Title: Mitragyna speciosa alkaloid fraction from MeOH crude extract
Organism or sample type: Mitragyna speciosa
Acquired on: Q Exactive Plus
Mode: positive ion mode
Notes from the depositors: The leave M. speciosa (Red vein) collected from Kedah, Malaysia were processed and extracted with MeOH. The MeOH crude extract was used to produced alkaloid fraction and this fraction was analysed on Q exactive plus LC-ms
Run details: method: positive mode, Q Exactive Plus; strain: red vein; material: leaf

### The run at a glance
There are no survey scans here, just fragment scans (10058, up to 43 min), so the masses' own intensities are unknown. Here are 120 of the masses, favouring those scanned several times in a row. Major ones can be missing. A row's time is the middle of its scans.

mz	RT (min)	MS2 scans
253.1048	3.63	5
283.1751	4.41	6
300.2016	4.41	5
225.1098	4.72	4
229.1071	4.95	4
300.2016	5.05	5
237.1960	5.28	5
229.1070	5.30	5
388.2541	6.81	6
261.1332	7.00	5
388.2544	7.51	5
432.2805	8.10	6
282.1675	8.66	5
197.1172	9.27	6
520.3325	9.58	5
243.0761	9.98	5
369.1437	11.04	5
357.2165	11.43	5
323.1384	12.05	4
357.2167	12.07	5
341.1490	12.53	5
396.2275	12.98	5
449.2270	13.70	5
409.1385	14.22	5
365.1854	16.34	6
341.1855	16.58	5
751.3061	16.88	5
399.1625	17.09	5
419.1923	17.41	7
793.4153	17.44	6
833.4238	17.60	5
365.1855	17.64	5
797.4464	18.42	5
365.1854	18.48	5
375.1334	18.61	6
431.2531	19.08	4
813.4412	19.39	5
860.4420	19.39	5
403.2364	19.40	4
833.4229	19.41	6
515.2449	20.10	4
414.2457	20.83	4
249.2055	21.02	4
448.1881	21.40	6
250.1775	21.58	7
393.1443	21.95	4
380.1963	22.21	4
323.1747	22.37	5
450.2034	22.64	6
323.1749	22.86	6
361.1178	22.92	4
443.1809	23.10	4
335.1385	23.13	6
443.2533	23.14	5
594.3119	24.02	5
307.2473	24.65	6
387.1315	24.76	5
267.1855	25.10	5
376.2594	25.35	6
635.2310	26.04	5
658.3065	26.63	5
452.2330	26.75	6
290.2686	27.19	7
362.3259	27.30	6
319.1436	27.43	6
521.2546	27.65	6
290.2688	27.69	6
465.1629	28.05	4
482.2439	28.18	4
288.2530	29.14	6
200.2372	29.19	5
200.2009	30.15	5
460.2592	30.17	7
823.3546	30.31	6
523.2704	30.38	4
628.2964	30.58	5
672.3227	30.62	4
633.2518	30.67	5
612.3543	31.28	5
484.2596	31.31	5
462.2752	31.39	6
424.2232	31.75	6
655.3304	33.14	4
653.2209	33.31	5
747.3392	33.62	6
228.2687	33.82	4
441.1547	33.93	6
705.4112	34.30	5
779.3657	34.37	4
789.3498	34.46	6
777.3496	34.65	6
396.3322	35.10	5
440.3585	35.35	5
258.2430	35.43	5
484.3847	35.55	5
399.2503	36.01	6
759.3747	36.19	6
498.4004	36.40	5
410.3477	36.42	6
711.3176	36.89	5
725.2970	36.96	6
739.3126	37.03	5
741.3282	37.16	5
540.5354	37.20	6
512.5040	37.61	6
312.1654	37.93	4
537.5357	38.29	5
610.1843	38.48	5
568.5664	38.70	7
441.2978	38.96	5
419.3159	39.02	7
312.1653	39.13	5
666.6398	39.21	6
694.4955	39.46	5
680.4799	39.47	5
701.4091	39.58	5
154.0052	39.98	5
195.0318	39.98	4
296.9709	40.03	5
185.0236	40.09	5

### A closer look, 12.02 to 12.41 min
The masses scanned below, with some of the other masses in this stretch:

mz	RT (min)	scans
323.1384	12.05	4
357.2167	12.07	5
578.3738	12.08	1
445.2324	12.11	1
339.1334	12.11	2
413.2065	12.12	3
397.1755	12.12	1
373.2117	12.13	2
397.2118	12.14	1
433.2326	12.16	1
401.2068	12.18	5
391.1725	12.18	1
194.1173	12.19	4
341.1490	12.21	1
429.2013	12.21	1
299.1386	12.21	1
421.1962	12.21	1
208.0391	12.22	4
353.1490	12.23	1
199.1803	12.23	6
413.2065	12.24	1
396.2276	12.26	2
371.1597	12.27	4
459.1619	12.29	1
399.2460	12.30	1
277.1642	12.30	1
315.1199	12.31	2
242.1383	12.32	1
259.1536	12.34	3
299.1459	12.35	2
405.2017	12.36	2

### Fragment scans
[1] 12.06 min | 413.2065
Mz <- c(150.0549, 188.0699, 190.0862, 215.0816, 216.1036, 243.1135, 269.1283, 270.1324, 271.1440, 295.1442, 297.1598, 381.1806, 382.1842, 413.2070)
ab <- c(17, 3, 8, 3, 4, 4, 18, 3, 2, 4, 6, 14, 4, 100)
Ion C23H29N2O5+, likely [M+H]+ of C23H28N2O5; structure open.
Fragment ions:
- 413.2070 = C23H29N2O5+ (precursor)
- 381.1806 = C22H25N2O4+ (loss of CH4O)
- 297.1598 = C18H21N2O2+ (loss of C5H8O3)
- 295.1442 = C18H19N2O2+ (loss of C5H10O3)
- 271.1440 = C16H19N2O2+ (loss of C7H10O3)
- 269.1283 = C16H17N2O2+ (loss of C7H12O3)
- 243.1135 = C14H15N2O2+ (loss of C9H14O3)
- 215.0816 = C12H11N2O2+ (loss of C11H18O3)
- 190.0862 = C11H12NO2+
- 188.0699 = C11H10NO2+
- 150.0549 = C8H8NO2+

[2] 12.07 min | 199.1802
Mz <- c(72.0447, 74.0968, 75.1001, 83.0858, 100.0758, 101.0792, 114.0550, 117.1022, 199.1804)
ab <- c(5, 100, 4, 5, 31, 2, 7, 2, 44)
Ion C11H23N2O+, likely [M+H]+ of C11H22N2O; structure open.
Chance of each structure for C11H22N2O [M+H]+:
- 20% 3-cyclohexyl-1,1-diethylurea, CCN(CC)C(=O)NC1CCCCC1
- 80% something else
Fragment ions:
- 199.1804 = C11H23N2O+ (precursor)
- 100.0758 = C5H10NO+ (loss of C6H13N)
- 83.0858 = C6H11+ (loss of C5H12N2O)
- 74.0968 = C4H12N+ (loss of C7H11NO)
- 72.0447 = C3H6NO+ (loss of C8H17N)

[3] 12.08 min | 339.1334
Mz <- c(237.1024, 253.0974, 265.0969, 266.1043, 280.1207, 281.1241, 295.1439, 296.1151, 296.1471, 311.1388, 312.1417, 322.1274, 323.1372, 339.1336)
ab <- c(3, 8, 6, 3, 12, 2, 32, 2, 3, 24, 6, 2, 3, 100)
Best ion formula, uncertain: C19H19N2O4+.
Fragment ions:
- 339.1336 = C19H19N2O4+ (precursor)
- 311.1388 = C18H19N2O3+ (loss of CO)
- 295.1439 = C18H19N2O2+ (loss of CO2)
- 280.1207 = C17H16N2O2+•
- 265.0969 = C16H13N2O2+ (loss of C3H6O2)
- 253.0974 = C15H13N2O2+ (loss of C4H6O2)
- 237.1024 = C15H13N2O+ (loss of C4H6O3)

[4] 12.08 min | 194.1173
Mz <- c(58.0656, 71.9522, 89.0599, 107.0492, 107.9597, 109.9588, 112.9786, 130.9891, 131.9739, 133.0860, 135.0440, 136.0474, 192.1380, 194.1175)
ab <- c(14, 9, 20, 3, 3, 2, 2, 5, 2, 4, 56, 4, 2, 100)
Best ion formula, uncertain: C11H16NO2+. May be an in-source fragment.
Fragment ions:
- 194.1175 = C11H16NO2+ (precursor)
- 135.0440 = C8H7O2+ (loss of C3H9N)
- 107.0492 = C7H7O+ (loss of C4H9NO)
- 58.0656 = C3H8N+ (loss of C8H8O2)

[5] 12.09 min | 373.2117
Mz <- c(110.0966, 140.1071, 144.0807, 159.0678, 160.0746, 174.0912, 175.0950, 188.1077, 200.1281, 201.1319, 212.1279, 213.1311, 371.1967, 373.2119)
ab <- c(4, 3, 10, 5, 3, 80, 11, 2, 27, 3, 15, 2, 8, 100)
Ion C21H29N2O4+, likely [M+H]+ of C21H28N2O4; structure open.
Chance of each structure for C21H28N2O4 [M+H]+:
- 11% CCC1CN2CCc3c([nH]c4cccc(OC)c34)C2CC1C(O)C(=O)OC (in silico)
- 89% something else
Fragment ions:
- 373.2119 = C21H29N2O4+ (precursor)
- 212.1279 = C11H18NO3+ (loss of C10H11NO)
- 200.1281 = C10H18NO3+ (loss of C11H11NO)
- 174.0912 = C11H12NO+ (loss of C10H17NO3)
- 144.0807 = C10H10N+
- 110.0966 = C7H12N+

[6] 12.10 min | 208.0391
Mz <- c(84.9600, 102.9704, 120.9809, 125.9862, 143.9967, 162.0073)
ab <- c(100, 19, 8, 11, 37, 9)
Probably not a sample metabolite as such: calcium adduct ion, CaC7H10N3O2+.

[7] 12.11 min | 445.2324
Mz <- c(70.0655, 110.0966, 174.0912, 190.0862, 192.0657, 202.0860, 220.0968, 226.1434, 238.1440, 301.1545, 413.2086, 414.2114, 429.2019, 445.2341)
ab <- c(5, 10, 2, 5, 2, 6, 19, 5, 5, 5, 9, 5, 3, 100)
Ion C24H33N2O6+, likely [M+H]+ of C24H32N2O6; structure open.
Chance of each structure for C24H32N2O6 [M+H]+:
- 13% CCC1CN2CCC3(O)C(=Nc4ccc(OC)c(OC)c43)C2CC1C(=COC)C(=O)OC
- 8% CCC1CN2CCC3(Nc4ccc(OC)c(OC)c4C3=O)C2CC1C(=COC)C(=O)OC (in silico)
- 6% CCC1CN2CCC3(Nc4cc(OC)cc(OC)c4C3=O)C2CC1C(=COC)C(=O)OC
- 3% CCC1CN2CCC34OCOC3(Nc3cccc(OC)c34)C2CC1C(=COC)C(=O)OC
- 70% something else
Fragment ions:
- 445.2341 = C24H33N2O6+ (precursor)
- 429.2019 = C23H29N2O6+ (loss of CH4)
- 413.2086 = C23H29N2O5+ (loss of CH4O)
- 301.1545 = C17H21N2O3+ (loss of C7H12O3)
- 238.1440 = C13H20NO3+
- 226.1434 = C12H20NO3+
- 220.0968 = C12H14NO3+
- 202.0860 = C12H12NO2+
- 192.0657 = C10H10NO3+
- 190.0862 = C11H12NO2+
- 174.0912 = C11H12NO+
- 110.0966 = C7H12N+
- 70.0655 = C4H8N+

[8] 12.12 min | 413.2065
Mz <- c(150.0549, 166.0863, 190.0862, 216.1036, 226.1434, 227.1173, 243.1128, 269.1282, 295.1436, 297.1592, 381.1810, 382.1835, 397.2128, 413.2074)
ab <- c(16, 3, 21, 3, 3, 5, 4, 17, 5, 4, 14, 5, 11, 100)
Ion C23H29N2O5+, likely [M+H]+ of C23H28N2O5; structure open.
Fragment ions:
- 413.2074 = C23H29N2O5+ (precursor)
- 381.1810 = C22H25N2O4+ (loss of CH4O)
- 297.1592 = C18H21N2O2+ (loss of C5H8O3)
- 295.1436 = C18H19N2O2+ (loss of C5H10O3)
- 269.1282 = C16H17N2O2+ (loss of C7H12O3)
- 243.1128 = C14H15N2O2+ (loss of C9H14O3)
- 227.1173 = C14H15N2O+ (loss of C9H14O4)
- 226.1434 = C12H20NO3+ (loss of C11H9NO2)
- 190.0862 = C11H12NO2+
- 166.0863 = C9H12NO2+
- 150.0549 = C8H8NO2+

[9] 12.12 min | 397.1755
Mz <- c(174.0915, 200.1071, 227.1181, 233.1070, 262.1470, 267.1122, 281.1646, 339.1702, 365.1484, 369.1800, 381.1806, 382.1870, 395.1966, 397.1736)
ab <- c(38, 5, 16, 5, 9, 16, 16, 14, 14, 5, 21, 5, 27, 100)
Best ion formula, uncertain: C22H25N2O5+.
Fragment ions:
- 397.1736 = C22H25N2O5+ (precursor)
- 369.1800 = C21H25N2O4+ (loss of CO)
- 365.1484 = C21H21N2O4+ (loss of CH4O)
- 339.1702 = C20H23N2O3+ (loss of C2H2O2)
- 281.1646 = C18H21N2O+ (loss of C4H4O4)
- 267.1122 = C16H15N2O2+ (loss of C6H10O3)
- 262.1470 = C18H18N2+•
- 233.1070 = C16H13N2+ (loss of C6H12O5)
- 227.1181 = C14H15N2O+ (loss of C8H10O4)
- 200.1071 = C13H14NO+ (loss of C9H11NO4)
- 174.0915 = C11H12NO+

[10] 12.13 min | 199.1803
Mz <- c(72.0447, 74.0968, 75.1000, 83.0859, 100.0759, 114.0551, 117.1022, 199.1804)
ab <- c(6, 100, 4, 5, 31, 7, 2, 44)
Ion C11H23N2O+, likely [M+H]+ of C11H22N2O; structure open. Likely class: Organic carbonic acids and derivatives.
Chance of each structure for C11H22N2O [M+H]+:
- 20% 3-cyclohexyl-1,1-diethylurea, CCN(CC)C(=O)NC1CCCCC1
- 80% something else
Fragment ions:
- 199.1804 = C11H23N2O+ (precursor)
- 100.0759 = C5H10NO+ (loss of C6H13N)
- 83.0859 = C6H11+ (loss of C5H12N2O)
- 74.0968 = C4H12N+ (loss of C7H11NO)
- 72.0447 = C3H6NO+ (loss of C8H17N)

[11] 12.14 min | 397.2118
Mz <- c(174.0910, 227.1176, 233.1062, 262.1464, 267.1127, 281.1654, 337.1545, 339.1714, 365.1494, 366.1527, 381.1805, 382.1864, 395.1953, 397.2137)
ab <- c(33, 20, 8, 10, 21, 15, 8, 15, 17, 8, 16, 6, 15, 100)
Ion C23H29N2O4+, likely [M+H]+ of C23H28N2O4; structure open.
Fragment ions:
- 397.2137 = C23H29N2O4+ (precursor)
- 381.1805 = C22H25N2O4+ (loss of CH4)
- 339.1714 = C20H23N2O3+ (loss of C3H6O)
- 337.1545 = C20H21N2O3+ (loss of C3H8O)
- 281.1654 = C18H21N2O+ (loss of C5H8O3)
- 267.1127 = C16H15N2O2+ (loss of C7H14O2)
- 262.1464 = C18H18N2+•
- 233.1062 = C16H13N2+ (loss of C7H16O4)
- 227.1176 = C14H15N2O+ (loss of C9H14O3)
- 174.0910 = C11H12NO+

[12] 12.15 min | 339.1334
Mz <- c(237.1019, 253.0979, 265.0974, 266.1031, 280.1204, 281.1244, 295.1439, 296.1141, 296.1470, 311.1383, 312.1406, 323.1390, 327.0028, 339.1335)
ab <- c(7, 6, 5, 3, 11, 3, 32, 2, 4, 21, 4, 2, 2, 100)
Best ion formula, uncertain: C19H19N2O4+.
Fragment ions:
- 339.1335 = C19H19N2O4+ (precursor)
- 311.1383 = C18H19N2O3+ (loss of CO)
- 295.1439 = C18H19N2O2+ (loss of CO2)
- 280.1204 = C17H16N2O2+•
- 265.0974 = C16H13N2O2+ (loss of C3H6O2)
- 253.0979 = C15H13N2O2+ (loss of C4H6O2)
- 237.1019 = C15H13N2O+ (loss of C4H6O3)

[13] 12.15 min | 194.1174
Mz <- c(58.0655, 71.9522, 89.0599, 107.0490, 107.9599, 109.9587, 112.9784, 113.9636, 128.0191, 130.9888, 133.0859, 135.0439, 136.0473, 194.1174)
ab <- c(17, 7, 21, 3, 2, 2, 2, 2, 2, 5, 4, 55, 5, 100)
Best ion formula, uncertain: C11H16NO2+. May be an in-source fragment.
Fragment ions:
- 194.1174 = C11H16NO2+ (precursor)
- 135.0439 = C8H7O2+ (loss of C3H9N)
- 107.0490 = C7H7O+ (loss of C4H9NO)
- 58.0655 = C3H8N+ (loss of C8H8O2)

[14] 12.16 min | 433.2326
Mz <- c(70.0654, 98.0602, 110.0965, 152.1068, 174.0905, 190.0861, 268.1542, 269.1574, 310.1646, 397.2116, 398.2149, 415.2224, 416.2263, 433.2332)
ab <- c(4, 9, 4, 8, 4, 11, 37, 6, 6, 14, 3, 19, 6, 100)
Ion C23H33N2O6+, likely [M+H]+ of C23H32N2O6; structure open.
Chance of each structure for C23H32N2O6 [M+H]+:
- 18% CCC1CN2CCC3(O)c4c(cccc4OC)NC3(O)C2CC1C(=COC)C(=O)OC
- 82% something else
Fragment ions:
- 433.2332 = C23H33N2O6+ (precursor)
- 415.2224 = C23H31N2O5+ (loss of H2O)
- 397.2116 = C23H29N2O4+ (loss of 2 H2O)
- 310.1646 = C16H24NO5+ (loss of C7H9NO)
- 268.1542 = C14H22NO4+ (loss of C9H11NO2)
- 190.0861 = C11H12NO2+
- 174.0905 = C11H12NO+
- 152.1068 = C9H14NO+
- 110.0965 = C7H12N+
- 98.0602 = C5H8NO+
- 70.0654 = C4H8N+

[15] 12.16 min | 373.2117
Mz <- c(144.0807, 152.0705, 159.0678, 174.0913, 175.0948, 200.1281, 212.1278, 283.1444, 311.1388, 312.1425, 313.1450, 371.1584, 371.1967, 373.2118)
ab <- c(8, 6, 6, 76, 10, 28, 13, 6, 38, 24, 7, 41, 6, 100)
Best ion formula, uncertain: C21H29N2O4+.
Fragment ions:
- 373.2118 = C21H29N2O4+ (precursor)
- 311.1388 = C18H19N2O3+
- 283.1444 = C17H19N2O2+ (loss of C4H10O2)
- 212.1278 = C11H18NO3+ (loss of C10H11NO)
- 200.1281 = C10H18NO3+ (loss of C11H11NO)
- 174.0913 = C11H12NO+ (loss of C10H17NO3)
- 152.0705 = C8H10NO2+
- 144.0807 = C10H10N+

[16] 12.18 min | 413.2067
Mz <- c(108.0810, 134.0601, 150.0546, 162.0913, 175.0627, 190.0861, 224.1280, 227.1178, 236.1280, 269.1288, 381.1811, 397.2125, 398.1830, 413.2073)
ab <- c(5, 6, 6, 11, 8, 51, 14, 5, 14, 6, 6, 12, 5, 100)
[M+H]+ of C23H28N2O5; a weak lead is C=CC1CN2CCC3(O)C(=Nc4cccc(OC)c43)C2CC1C(=COC)C(=O)OC or something close to it.
Fragment ions:
- 413.2073 = C23H29N2O5+ (precursor)
- 381.1811 = C22H25N2O4+ (loss of CH4O)
- 269.1288 = C16H17N2O2+ (loss of C7H12O3)
- 236.1280 = C13H18NO3+ (loss of C10H11NO2)
- 227.1178 = C14H15N2O+ (loss of C9H14O4)
- 224.1280 = C12H18NO3+ (loss of C11H11NO2)
- 190.0861 = C11H12NO2+
- 175.0627 = C10H9NO2+•
- 162.0913 = C10H12NO+
- 150.0546 = C8H8NO2+
- 134.0601 = C8H8NO+
- 108.0810 = C7H10N+

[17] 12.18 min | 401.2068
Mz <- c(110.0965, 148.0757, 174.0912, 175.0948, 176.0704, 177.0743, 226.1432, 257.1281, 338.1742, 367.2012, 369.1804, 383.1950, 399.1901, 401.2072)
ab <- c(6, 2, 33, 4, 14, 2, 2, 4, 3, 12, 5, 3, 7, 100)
Ion C22H29N2O5+, likely [M+H]+ of C22H28N2O5; structure open.
Fragment ions:
- 401.2072 = C22H29N2O5+ (precursor)
- 383.1950 = C22H27N2O4+ (loss of H2O)
- 369.1804 = C21H25N2O4+ (loss of CH4O)
- 338.1742 = C21H24NO3+ (loss of CH5NO2)
- 257.1281 = C15H17N2O2+ (loss of C7H12O3)
- 226.1432 = C12H20NO3+ (loss of C10H9NO2)
- 176.0704 = C10H10NO2+
- 174.0912 = C11H12NO+
- 148.0757 = C9H10NO+
- 110.0965 = C7H12N+

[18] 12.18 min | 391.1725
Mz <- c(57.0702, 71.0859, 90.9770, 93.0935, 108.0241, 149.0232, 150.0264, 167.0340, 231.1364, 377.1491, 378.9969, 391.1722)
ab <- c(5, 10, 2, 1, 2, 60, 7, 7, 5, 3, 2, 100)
Best ion formula, uncertain: C19H28NaO7+.
Fragment ions:
- 391.1722 = C19H28NaO7+ (precursor)
- 231.1364 = C13H20NaO2+ (loss of C6H8O5)
- 167.0340 = C8H7O4+
- 149.0232 = C8H5O3+
- 71.0859 = C5H11+
- 57.0702 = C4H9+

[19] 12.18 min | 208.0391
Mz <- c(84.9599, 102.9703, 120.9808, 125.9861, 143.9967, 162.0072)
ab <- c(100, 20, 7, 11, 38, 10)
Probably not a sample metabolite as such: calcium adduct ion, CaC7H10N3O2+.

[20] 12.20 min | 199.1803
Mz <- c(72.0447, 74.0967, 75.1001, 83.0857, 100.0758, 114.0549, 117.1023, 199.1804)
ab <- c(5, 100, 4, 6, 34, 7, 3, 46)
Ion C11H23N2O+, likely [M+H]+ of C11H22N2O; structure open.
Chance of each structure for C11H22N2O [M+H]+:
- 20% 3-cyclohexyl-1,1-diethylurea, CCN(CC)C(=O)NC1CCCCC1
- 80% something else
Fragment ions:
- 199.1804 = C11H23N2O+ (precursor)
- 100.0758 = C5H10NO+ (loss of C6H13N)
- 83.0857 = C6H11+ (loss of C5H12N2O)
- 74.0967 = C4H12N+ (loss of C7H11NO)
- 72.0447 = C3H6NO+ (loss of C8H17N)

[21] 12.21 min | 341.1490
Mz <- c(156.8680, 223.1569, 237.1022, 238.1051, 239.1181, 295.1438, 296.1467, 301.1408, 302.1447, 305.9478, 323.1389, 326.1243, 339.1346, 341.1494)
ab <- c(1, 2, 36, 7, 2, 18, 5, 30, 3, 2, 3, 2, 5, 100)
Best ion formula, uncertain: C19H21N2O4+.
Chance of each structure for C19H20N2O4 [M+H]+:
- 14% CC1(C)C(=O)N(CC(=O)O)c2cc3c4c([nH]c3cc21)C(=O)CCCC4
- 7% CCn1c2c(cc(C)c1=O)N(CC(=O)O)C(=O)C(C)c1ccccc1-2
- 79% something else
Fragment ions:
- 341.1494 = C19H21N2O4+ (precursor)
- 323.1389 = C19H19N2O3+ (loss of H2O)
- 295.1438 = C18H19N2O2+ (loss of CH2O2)
- 239.1181 = C15H15N2O+ (loss of C4H6O3)
- 237.1022 = C15H13N2O+ (loss of C4H8O3)

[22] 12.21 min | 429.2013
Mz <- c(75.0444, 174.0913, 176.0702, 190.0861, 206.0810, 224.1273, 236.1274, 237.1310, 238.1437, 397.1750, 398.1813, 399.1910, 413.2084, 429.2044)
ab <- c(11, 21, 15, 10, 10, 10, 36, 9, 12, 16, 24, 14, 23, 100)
Best ion formula, uncertain: C23H29N2O6+.
Fragment ions:
- 429.2044 = C23H29N2O6+ (precursor)
- 399.1910 = C22H27N2O5+ (loss of CH2O)
- 397.1750 = C22H25N2O5+ (loss of CH4O)
- 238.1437 = C13H20NO3+ (loss of C10H9NO3)
- 236.1274 = C13H18NO3+ (loss of C10H11NO3)
- 224.1273 = C12H18NO3+
- 206.0810 = C11H12NO3+
- 190.0861 = C11H12NO2+
- 176.0702 = C10H10NO2+
- 174.0913 = C11H12NO+
- 75.0444 = C3H7O2+

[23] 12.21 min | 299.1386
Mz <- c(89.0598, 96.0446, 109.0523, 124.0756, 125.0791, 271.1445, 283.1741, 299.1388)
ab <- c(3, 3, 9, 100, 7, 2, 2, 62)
Ion C17H19N2O3+, likely [M+H]+ of C17H18N2O3; structure open.
Fragment ions:
- 299.1388 = C17H19N2O3+ (precursor)
- 124.0756 = C7H10NO+ (loss of C10H9NO2)

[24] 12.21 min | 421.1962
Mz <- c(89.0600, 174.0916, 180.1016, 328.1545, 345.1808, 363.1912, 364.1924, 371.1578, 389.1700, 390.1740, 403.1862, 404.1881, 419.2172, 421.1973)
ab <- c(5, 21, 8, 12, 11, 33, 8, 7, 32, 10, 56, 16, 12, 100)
Best ion formula, uncertain: C21H29N2O7+.
Fragment ions:
- 421.1973 = C21H29N2O7+ (precursor)
- 403.1862 = C21H27N2O6+ (loss of H2O)
- 389.1700 = C20H25N2O6+ (loss of CH4O)
- 363.1912 = C19H27N2O5+ (loss of C2H2O2)
- 345.1808 = C19H25N2O4+ (loss of C2H4O3)
- 328.1545 = C19H22NO4+ (loss of C2H7NO3)
- 180.1016 = C10H14NO2+
- 174.0916 = C11H12NO+
- 89.0600 = C4H9O2+

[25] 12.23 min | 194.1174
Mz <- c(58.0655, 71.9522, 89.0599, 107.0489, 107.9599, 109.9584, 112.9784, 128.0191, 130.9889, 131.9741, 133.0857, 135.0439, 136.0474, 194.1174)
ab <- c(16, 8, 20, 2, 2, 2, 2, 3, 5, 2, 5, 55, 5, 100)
Best ion formula, uncertain: C11H16NO2+. This spectrum alone may not be enough to confirm it.
Chance of each structure:
- 18% (4-carboxyphenyl)methyl-trimethylazanium, C[N+](C)(C)Cc1ccc(C(=O)O)cc1 as [M]+
- 13% (3-carboxyphenyl)methyl-trimethylazanium, C[N+](C)(C)Cc1cccc(C(=O)O)c1 as [M]+
- 4% 1,3-Benzodioxolylbutanamine, CCC(N)Cc1ccc2c(c1)OCO2 as [M+H]+
- 65% something else
Fragment ions:
- 194.1174 = C11H16NO2+ (precursor)
- 135.0439 = C8H7O2+ (loss of C3H9N)
- 107.0489 = C7H7O+ (loss of C4H9NO)
- 58.0655 = C3H8N+ (loss of C8H8O2)

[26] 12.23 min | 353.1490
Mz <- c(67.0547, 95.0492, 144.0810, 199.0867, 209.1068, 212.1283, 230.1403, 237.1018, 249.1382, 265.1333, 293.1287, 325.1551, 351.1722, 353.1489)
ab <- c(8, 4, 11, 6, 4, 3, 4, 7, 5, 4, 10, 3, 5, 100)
Best ion formula, uncertain: C20H21N2O4+.
Fragment ions:
- 353.1489 = C20H21N2O4+ (precursor)
- 325.1551 = C19H21N2O3+ (loss of CO)
- 293.1287 = C18H17N2O2+ (loss of C2H4O2)
- 265.1333 = C17H17N2O+ (loss of C3H4O3)
- 249.1382 = C17H17N2+ (loss of C3H4O4)
- 237.1018 = C15H13N2O+ (loss of C5H8O3)
- 230.1403 = C14H18N2O+•
- 209.1068 = C14H13N2+ (loss of C6H8O4)
- 199.0867 = C12H11N2O+ (loss of C8H10O3)
- 144.0810 = C10H10N+
- 95.0492 = C6H7O+
- 67.0547 = C5H7+

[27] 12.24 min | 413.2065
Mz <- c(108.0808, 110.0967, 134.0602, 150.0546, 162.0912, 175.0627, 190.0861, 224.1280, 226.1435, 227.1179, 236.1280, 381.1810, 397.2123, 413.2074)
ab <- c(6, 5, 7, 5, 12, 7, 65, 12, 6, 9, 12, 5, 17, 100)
Ion C23H29N2O5+, likely [M+H]+ of C23H28N2O5; structure open.
Fragment ions:
- 413.2074 = C23H29N2O5+ (precursor)
- 381.1810 = C22H25N2O4+ (loss of CH4O)
- 236.1280 = C13H18NO3+ (loss of C10H11NO2)
- 227.1179 = C14H15N2O+ (loss of C9H14O4)
- 226.1435 = C12H20NO3+ (loss of C11H9NO2)
- 224.1280 = C12H18NO3+ (loss of C11H11NO2)
- 190.0861 = C11H12NO2+
- 175.0627 = C10H9NO2+•
- 162.0912 = C10H12NO+
- 150.0546 = C8H8NO2+
- 134.0602 = C8H8NO+
- 110.0967 = C7H12N+
- 108.0808 = C7H10N+

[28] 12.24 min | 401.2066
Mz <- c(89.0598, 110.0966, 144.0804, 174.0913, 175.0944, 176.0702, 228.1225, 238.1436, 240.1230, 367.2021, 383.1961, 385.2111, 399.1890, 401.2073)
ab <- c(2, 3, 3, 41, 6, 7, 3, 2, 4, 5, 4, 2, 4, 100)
Ion C22H29N2O5+, likely [M+H]+ of C22H28N2O5; structure open.
Fragment ions:
- 401.2073 = C22H29N2O5+ (precursor)
- 383.1961 = C22H27N2O4+ (loss of H2O)
- 240.1230 = C12H18NO4+ (loss of C10H11NO)
- 238.1436 = C13H20NO3+ (loss of C9H9NO2)
- 228.1225 = C11H18NO4+ (loss of C11H11NO)
- 176.0702 = C10H10NO2+
- 174.0913 = C11H12NO+
- 144.0804 = C10H10N+
- 110.0966 = C7H12N+

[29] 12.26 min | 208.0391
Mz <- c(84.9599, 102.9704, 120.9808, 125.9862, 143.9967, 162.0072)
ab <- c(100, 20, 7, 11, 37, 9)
Probably not a sample metabolite as such: calcium adduct ion, CaC7H10N3O2+.

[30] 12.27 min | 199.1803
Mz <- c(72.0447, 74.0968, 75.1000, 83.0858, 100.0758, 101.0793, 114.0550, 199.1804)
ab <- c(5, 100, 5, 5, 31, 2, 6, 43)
Ion C11H23N2O+, likely [M+H]+ of C11H22N2O; structure open.
Chance of each structure for C11H22N2O [M+H]+:
- 20% 3-cyclohexyl-1,1-diethylurea, CCN(CC)C(=O)NC1CCCCC1
- 80% something else
Fragment ions:
- 199.1804 = C11H23N2O+ (precursor)
- 100.0758 = C5H10NO+ (loss of C6H13N)
- 83.0858 = C6H11+ (loss of C5H12N2O)
- 74.0968 = C4H12N+ (loss of C7H11NO)
- 72.0447 = C3H6NO+ (loss of C8H17N)

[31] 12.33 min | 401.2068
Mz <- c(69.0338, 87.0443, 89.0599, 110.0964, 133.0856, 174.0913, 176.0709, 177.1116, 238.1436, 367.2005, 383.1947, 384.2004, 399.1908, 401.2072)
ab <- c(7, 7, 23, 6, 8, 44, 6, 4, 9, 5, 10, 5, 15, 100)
Ion C22H29N2O5+, likely [M+H]+ of C22H28N2O5; structure open.
Chance of each structure for C22H28N2O5 [M+H]+:
- 8% Reserpic acid, COc1ccc2c3c([nH]c2c1)C1CC2C(CC(O)C(OC)C2C(=O)O)CN1CC3
- 3% CCC1CN2CCc3c([nH]c4cccc(OC)c34)C2CC1C(C(=O)O)C(=O)OC
- 89% something else
Fragment ions:
- 401.2072 = C22H29N2O5+ (precursor)
- 383.1947 = C22H27N2O4+ (loss of H2O)
- 238.1436 = C13H20NO3+ (loss of C9H9NO2)
- 176.0709 = C10H10NO2+
- 174.0913 = C11H12NO+
- 110.0964 = C7H12N+
- 87.0443 = C4H7O2+
- 69.0338 = C4H5O+

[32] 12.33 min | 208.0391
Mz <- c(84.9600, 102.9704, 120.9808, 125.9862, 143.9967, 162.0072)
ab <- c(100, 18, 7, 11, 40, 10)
Probably not a sample metabolite as such: calcium adduct ion, CaC7H10N3O2+.

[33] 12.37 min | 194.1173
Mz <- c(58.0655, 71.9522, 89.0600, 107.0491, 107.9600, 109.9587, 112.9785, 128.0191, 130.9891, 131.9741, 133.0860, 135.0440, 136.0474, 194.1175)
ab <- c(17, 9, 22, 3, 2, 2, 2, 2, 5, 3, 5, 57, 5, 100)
Ion formula C11H16NO2+; adduct and structure open. A better scan would help confirm this.
Chance of each structure:
- 20% (3-carboxyphenyl)methyl-trimethylazanium, C[N+](C)(C)Cc1cccc(C(=O)O)c1 as [M]+
- 15% (4-carboxyphenyl)methyl-trimethylazanium, C[N+](C)(C)Cc1ccc(C(=O)O)cc1 as [M]+
- 10% 1,3-Benzodioxolylbutanamine, CCC(N)Cc1ccc2c(c1)OCO2 as [M+H]+
- 55% something else
Fragment ions:
- 194.1175 = C11H16NO2+ (precursor)
- 135.0440 = C8H7O2+ (loss of C3H9N)
- 107.0491 = C7H7O+ (loss of C4H9NO)
- 58.0655 = C3H8N+ (loss of C8H8O2)

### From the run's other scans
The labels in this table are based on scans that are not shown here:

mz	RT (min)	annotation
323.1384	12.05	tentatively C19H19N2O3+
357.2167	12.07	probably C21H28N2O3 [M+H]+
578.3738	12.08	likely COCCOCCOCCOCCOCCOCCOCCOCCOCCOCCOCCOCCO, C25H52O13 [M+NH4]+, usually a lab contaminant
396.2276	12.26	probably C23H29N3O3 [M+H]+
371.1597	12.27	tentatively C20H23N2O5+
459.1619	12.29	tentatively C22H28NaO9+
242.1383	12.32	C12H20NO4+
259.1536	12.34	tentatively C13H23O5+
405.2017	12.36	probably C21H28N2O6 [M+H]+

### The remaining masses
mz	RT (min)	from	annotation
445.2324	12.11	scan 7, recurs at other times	probably C24H32N2O6 [M+H]+ (perhaps background, or a peak's tail)
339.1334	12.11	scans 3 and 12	tentatively C19H19N2O4+
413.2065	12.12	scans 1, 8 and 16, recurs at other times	tentatively C=CC1CN2CCC3(O)C(=Nc4cccc(OC)c43)C2CC1C(=COC)C(=O)OC or an isomer, C23H28N2O5 [M+H]+ (perhaps background, or a peak's tail)
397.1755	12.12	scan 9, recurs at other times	tentatively C22H25N2O5+ (perhaps background, or a peak's tail)
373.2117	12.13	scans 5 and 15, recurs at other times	probably C21H28N2O4 [M+H]+ (perhaps background, or a peak's tail)
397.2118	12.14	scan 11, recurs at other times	probably C23H28N2O4 [M+H]+ (perhaps background, or a peak's tail)
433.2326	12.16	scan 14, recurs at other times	probably C23H32N2O6 [M+H]+ (perhaps background, or a peak's tail)
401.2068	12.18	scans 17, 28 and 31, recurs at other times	probably C22H28N2O5 [M+H]+ (perhaps background, or a peak's tail)
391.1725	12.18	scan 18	tentatively C19H28NaO7+
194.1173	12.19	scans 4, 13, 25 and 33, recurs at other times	tentatively C11H16NO2+ (perhaps background, or a peak's tail)
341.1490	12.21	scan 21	tentatively C19H21N2O4+
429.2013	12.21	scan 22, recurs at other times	tentatively C23H29N2O6+ (perhaps background, or a peak's tail)
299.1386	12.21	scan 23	probably C17H18N2O3 [M+H]+
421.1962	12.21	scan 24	tentatively C21H29N2O7+
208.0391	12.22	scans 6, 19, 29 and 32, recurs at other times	probably a calcium adduct ion (perhaps background, or a peak's tail)
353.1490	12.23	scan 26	tentatively C20H21N2O4+
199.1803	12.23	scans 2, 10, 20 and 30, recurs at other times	probably C11H22N2O [M+H]+ (perhaps background, or a peak's tail)
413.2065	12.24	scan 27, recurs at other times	probably C23H28N2O5 [M+H]+ (perhaps background, or a peak's tail)
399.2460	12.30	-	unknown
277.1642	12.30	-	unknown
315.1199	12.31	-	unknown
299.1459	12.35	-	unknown